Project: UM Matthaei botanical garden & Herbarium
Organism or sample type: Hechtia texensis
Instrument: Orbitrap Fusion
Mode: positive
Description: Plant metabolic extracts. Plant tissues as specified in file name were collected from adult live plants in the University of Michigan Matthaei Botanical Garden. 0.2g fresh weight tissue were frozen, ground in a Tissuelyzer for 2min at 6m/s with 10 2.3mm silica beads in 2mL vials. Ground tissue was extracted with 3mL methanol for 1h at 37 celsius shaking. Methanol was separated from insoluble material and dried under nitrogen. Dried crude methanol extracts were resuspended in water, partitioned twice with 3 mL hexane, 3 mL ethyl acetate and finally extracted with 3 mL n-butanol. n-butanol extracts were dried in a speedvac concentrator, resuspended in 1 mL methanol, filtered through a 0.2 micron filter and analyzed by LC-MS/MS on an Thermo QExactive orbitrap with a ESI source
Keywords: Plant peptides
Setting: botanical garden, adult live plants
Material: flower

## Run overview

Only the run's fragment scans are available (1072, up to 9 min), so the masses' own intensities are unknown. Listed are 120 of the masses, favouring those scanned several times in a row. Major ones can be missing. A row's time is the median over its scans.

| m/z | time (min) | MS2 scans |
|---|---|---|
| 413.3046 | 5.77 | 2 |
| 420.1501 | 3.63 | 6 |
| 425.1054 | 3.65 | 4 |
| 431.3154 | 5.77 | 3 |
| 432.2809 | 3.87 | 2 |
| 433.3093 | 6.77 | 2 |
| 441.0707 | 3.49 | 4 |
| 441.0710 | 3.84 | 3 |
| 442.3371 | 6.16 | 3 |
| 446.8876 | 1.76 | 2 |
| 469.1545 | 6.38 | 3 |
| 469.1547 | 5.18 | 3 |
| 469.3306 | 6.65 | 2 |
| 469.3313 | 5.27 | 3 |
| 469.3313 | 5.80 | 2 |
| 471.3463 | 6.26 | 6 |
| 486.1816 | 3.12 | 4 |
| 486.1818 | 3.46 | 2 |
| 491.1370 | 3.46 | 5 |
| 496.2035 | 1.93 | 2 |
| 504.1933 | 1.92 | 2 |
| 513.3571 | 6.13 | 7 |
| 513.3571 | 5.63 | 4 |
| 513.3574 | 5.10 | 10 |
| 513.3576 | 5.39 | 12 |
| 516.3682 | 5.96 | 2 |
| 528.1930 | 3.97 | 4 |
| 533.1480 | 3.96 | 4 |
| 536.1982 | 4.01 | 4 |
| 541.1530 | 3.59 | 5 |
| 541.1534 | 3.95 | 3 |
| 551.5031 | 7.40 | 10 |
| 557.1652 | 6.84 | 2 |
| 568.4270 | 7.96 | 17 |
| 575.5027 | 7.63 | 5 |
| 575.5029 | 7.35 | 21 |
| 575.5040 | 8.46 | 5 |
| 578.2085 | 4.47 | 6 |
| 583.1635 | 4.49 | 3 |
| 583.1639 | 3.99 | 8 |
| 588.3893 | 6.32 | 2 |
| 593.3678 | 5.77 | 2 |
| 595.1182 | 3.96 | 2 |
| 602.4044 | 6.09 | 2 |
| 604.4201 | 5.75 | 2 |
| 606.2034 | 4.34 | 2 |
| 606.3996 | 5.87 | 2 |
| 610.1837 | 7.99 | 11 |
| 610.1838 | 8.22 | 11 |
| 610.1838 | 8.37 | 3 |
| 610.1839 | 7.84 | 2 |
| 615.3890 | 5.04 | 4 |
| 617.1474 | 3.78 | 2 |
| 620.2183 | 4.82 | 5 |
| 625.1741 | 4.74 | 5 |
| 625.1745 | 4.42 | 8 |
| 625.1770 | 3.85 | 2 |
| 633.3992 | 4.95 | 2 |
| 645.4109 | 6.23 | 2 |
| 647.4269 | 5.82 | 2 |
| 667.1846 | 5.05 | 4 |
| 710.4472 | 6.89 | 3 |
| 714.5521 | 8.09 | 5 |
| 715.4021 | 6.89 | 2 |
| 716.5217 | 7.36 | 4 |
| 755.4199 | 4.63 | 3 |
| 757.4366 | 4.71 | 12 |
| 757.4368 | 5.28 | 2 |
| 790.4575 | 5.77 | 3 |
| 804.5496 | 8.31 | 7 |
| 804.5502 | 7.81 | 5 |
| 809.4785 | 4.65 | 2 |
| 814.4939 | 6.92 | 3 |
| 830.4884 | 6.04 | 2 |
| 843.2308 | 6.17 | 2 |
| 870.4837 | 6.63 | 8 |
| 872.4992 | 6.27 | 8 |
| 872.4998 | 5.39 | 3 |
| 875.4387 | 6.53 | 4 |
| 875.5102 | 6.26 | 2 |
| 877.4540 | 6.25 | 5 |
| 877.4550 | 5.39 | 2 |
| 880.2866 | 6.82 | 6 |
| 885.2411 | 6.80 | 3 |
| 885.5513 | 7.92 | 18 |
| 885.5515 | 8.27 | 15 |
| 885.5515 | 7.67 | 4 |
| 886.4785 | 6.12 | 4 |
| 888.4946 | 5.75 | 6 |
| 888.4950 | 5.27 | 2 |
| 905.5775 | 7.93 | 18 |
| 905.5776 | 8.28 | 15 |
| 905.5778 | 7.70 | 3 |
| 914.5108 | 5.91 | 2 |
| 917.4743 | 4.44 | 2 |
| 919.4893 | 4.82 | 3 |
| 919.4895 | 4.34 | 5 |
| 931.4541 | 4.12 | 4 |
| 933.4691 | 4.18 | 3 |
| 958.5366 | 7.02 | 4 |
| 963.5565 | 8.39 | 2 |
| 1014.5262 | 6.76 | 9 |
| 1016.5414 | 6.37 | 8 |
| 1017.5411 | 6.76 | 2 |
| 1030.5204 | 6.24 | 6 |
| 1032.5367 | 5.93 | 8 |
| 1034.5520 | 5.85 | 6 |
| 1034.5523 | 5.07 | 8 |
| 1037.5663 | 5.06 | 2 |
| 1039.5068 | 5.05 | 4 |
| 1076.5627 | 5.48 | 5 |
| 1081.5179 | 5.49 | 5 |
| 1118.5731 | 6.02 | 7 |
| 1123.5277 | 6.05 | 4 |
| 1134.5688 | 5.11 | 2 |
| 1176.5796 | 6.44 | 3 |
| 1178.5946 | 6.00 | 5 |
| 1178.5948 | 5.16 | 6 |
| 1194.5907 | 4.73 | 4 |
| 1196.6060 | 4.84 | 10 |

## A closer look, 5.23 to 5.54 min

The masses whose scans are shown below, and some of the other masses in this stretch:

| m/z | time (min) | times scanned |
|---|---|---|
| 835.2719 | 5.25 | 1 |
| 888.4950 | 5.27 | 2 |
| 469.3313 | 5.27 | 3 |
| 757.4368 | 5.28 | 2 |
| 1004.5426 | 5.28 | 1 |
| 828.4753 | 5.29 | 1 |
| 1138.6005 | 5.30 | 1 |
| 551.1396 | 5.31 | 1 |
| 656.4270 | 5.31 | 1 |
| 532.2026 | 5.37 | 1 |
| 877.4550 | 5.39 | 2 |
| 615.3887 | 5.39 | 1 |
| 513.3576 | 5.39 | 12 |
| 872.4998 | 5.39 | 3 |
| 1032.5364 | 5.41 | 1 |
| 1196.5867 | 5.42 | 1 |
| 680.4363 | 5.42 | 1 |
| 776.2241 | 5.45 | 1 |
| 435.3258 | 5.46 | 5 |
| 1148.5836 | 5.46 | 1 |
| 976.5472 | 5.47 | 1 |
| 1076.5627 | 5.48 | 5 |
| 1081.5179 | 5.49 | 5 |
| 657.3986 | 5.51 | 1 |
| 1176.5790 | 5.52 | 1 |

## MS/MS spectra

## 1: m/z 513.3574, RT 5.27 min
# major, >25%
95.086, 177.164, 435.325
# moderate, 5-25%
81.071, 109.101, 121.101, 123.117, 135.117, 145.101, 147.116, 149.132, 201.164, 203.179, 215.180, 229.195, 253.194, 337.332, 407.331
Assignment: Ion formula C32H49O5+; adduct and structure open.

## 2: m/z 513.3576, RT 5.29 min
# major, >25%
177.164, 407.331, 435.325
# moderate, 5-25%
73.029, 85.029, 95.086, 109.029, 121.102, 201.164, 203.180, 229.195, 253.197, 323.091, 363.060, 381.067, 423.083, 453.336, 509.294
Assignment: Ion formula C32H49O5+; adduct and structure open.

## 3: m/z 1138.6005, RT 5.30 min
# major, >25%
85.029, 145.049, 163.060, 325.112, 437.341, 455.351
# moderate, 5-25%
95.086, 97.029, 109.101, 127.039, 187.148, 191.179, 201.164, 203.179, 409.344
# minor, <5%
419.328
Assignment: Tentatively CC1(C)CCC2(C(=O)OC3OC(CO)C(O)C(O)C3O)C(O)CC3(C)C(=CCC4C5(C)CCC(OC6OC(CO)C(O)C(OC7OC(CO)C(O)C(OC8OC(CO)C(O)C(O)C8O)C7O)C6O)C(C)(C)C5CCC43C)C2C1 or a related isomer (C54H88O24, [M+NH4]+). Likely class: Prenol lipids.

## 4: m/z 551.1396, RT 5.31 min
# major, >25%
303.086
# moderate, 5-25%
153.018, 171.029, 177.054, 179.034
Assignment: Ion C25H27O14+, likely [M+H]+ of C25H26O14; structure open. Likely class: Flavonoids.
Candidates for C25H26O14 [M+H]+, with the chance of each: 19% COc1ccc(C2CC(=O)c3c(O)cc(OC4OC(COC(=O)CC(=O)O)C(O)C(O)C4O)cc3O2)cc1O (in silico); 81% none of these

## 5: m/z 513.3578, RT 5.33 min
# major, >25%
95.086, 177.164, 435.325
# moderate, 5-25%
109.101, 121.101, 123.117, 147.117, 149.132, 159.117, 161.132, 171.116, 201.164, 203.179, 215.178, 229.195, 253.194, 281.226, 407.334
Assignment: Ion formula C32H49O5+; adduct and structure open.

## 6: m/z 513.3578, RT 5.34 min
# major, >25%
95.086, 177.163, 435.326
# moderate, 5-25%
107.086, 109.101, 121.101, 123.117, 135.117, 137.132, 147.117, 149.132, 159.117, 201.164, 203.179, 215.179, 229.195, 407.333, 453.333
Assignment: Ion formula C32H49O5+; adduct and structure open.

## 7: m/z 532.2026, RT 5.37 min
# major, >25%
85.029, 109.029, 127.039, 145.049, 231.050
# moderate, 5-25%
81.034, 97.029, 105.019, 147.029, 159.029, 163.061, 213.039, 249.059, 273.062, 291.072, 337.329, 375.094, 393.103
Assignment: Ion C23H34NO13+, likely [M+NH4]+ of C23H30O13; structure open.

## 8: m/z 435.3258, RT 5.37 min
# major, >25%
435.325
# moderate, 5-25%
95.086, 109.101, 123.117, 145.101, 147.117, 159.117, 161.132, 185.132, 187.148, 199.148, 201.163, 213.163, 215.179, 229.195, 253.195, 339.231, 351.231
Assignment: Ion formula C30H43O2+; adduct and structure open.

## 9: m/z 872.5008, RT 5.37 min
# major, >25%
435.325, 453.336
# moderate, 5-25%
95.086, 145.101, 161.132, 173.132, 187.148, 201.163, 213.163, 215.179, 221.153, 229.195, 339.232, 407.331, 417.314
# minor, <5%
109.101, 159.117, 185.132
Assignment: Ion C44H74NO16+, likely [M+NH4]+ of C44H70O16; structure open.

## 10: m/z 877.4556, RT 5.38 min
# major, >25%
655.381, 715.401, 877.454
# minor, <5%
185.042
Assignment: Elutes with scan 9, and the two masses fit one molecule, C44H70O16, as [M+NH4]+ there and [M+Na]+ here. That would make the ion C44H70NaO16+.

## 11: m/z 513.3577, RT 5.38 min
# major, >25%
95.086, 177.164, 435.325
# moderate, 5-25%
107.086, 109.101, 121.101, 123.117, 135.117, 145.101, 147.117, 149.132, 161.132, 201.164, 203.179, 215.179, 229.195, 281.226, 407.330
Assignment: Ion formula C32H49O5+; adduct and structure open.

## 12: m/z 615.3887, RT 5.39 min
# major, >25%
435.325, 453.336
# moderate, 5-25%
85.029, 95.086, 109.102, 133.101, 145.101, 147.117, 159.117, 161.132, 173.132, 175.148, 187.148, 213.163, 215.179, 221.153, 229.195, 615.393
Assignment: Ion formula C36H55O8+; adduct and structure open.

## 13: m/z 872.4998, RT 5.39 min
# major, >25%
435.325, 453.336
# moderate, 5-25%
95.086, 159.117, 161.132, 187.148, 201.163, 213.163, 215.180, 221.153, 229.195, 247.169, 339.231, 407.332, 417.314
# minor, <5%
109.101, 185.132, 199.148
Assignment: Ion C44H74NO16+, likely [M+NH4]+ of C44H70O16; structure open.

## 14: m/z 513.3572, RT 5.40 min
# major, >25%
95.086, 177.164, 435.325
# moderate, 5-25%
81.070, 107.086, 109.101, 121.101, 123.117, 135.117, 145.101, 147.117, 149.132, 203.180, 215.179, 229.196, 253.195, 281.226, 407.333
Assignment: Ion formula C32H49O5+; adduct and structure open.

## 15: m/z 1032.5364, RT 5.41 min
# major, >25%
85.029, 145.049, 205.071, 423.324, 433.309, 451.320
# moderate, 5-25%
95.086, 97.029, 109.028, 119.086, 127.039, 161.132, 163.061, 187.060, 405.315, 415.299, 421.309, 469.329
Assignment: Ion C50H82NO21+, likely [M+NH4]+ of C50H78O21; structure open.

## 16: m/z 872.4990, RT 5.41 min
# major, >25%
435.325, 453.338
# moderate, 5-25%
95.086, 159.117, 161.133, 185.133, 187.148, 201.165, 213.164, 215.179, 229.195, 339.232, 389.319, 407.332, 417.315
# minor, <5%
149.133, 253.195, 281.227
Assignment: Ion C44H74NO16+, likely [M+NH4]+ of C44H70O16; structure open.

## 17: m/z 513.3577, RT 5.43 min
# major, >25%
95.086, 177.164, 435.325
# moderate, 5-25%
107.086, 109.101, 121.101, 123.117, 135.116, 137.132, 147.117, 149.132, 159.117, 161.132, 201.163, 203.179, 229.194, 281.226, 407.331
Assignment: Ion formula C32H49O5+; adduct and structure open.

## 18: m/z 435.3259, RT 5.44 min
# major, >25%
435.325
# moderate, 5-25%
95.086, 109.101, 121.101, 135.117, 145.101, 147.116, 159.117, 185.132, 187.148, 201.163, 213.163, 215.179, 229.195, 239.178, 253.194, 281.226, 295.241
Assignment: Ion formula C30H43O2+; adduct and structure open.

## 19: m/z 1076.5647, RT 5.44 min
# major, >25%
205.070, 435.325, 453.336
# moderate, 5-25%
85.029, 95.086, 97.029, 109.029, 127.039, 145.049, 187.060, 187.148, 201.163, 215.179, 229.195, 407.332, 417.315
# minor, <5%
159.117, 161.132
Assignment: Ion C52H86NO22+, likely [M+NH4]+ of C52H82O22; structure open.

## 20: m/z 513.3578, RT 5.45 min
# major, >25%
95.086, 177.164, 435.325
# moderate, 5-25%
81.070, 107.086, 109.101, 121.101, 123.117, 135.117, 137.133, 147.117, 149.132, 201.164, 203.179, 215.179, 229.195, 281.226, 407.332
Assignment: Ion formula C32H49O5+; adduct and structure open.

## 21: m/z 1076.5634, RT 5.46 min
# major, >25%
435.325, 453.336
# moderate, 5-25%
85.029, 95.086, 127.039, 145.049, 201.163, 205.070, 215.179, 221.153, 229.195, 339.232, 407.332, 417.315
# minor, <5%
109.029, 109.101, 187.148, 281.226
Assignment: Ion C52H86NO22+, likely [M+NH4]+ of C52H82O22; structure open.

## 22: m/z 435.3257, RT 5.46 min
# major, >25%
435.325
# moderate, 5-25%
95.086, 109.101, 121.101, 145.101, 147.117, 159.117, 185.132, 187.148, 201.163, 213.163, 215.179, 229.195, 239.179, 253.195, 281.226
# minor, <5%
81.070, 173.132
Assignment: Ion formula C30H43O2+; adduct and structure open.

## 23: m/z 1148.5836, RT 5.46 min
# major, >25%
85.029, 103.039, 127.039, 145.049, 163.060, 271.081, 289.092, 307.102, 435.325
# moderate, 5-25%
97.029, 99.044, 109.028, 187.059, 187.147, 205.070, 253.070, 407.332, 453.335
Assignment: Ion C55H90NO24+, likely [M+NH4]+ of C55H86O24; structure open. Likely class: Prenol lipids.

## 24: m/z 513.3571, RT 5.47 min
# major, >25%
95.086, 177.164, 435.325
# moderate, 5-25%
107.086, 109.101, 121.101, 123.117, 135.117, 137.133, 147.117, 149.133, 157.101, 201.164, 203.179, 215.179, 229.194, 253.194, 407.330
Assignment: Ion formula C32H49O5+; adduct and structure open.

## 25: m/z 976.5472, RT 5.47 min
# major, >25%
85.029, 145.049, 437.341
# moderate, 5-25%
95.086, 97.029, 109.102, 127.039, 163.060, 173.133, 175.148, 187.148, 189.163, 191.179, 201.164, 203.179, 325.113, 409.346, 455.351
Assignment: Ion C48H82NO19+, likely [M+NH4]+ of C48H78O19; structure open. Likely class: Prenol lipids.

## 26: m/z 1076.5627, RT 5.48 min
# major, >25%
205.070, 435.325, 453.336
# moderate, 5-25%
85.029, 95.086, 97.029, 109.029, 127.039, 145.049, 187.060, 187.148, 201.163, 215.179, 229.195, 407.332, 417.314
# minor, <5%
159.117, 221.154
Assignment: Ion C52H86NO22+, likely [M+NH4]+ of C52H82O22; structure open.

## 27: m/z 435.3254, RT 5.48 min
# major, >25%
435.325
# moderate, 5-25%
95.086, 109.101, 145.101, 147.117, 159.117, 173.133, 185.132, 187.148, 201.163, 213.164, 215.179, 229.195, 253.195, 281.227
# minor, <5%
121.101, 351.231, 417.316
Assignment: Ion formula C30H43O2+; adduct and structure open.

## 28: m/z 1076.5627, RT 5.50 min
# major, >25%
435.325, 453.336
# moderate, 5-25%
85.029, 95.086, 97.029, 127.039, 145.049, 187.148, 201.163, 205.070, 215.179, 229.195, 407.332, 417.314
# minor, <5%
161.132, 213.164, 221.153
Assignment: Ion C52H86NO22+, likely [M+NH4]+ of C52H82O22; structure open.

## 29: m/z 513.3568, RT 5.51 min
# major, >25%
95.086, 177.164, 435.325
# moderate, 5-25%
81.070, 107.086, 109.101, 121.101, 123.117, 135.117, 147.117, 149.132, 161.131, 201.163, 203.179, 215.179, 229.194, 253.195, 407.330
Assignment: Ion formula C32H49O5+; adduct and structure open.

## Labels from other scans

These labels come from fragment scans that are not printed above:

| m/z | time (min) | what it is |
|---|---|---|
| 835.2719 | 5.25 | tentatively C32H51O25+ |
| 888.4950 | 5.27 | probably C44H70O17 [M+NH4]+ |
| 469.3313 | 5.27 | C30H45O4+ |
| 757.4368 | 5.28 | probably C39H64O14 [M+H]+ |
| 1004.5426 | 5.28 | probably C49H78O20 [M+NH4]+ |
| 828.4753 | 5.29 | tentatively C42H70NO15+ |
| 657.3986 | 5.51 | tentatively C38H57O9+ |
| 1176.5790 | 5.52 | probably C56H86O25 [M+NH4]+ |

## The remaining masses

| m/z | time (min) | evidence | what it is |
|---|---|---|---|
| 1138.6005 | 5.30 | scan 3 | tentatively CC1(C)CCC2(C(=O)OC3OC(CO)C(O)C(O)C3O)C(O)CC3(C)C(=CCC4C5(C)CCC(OC6OC(CO)C(O)C(OC7OC(CO)C(O)C(OC8OC(CO)C(O)C(O)C8O)C7O)C6O)C(C)(C)C5CCC43C)C2C1 or an isomer, C54H88O24 [M+NH4]+ |
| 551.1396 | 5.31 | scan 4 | probably C25H26O14 [M+H]+ |
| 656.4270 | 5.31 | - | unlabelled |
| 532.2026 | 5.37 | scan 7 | probably C23H30O13 [M+NH4]+ |
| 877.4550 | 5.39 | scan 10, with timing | probably [M+Na]+ of the molecule that gives 872.4998 (C44H70O16) |
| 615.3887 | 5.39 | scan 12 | C36H55O8+ |
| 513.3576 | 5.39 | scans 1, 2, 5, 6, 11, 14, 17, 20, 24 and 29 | C32H49O5+ |
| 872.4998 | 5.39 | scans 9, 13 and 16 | probably C44H70O16 [M+NH4]+ |
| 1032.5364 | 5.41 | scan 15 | probably C50H78O21 [M+NH4]+ |
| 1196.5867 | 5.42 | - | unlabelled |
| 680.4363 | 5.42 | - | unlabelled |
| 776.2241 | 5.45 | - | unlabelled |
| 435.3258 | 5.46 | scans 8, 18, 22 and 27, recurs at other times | C30H43O2+ (perhaps background, or a peak's tail) |
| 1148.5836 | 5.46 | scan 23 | probably C55H86O24 [M+NH4]+ |
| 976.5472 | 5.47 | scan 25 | probably C48H78O19 [M+NH4]+ |
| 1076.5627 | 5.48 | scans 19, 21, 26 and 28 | probably C52H82O22 [M+NH4]+ |
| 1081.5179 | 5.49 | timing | probably [M+Na]+ of the molecule that gives 1076.5627 (C52H82O22) |

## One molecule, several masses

- At 5.39 min, 2 masses probably come from one molecule, C44H70O16: 872.4998 [M+NH4]+ and 877.4550 [M+Na]+.
- At 5.48 min, 2 masses probably come from one molecule, C52H82O22: 1076.5627 [M+NH4]+ and 1081.5179 [M+Na]+.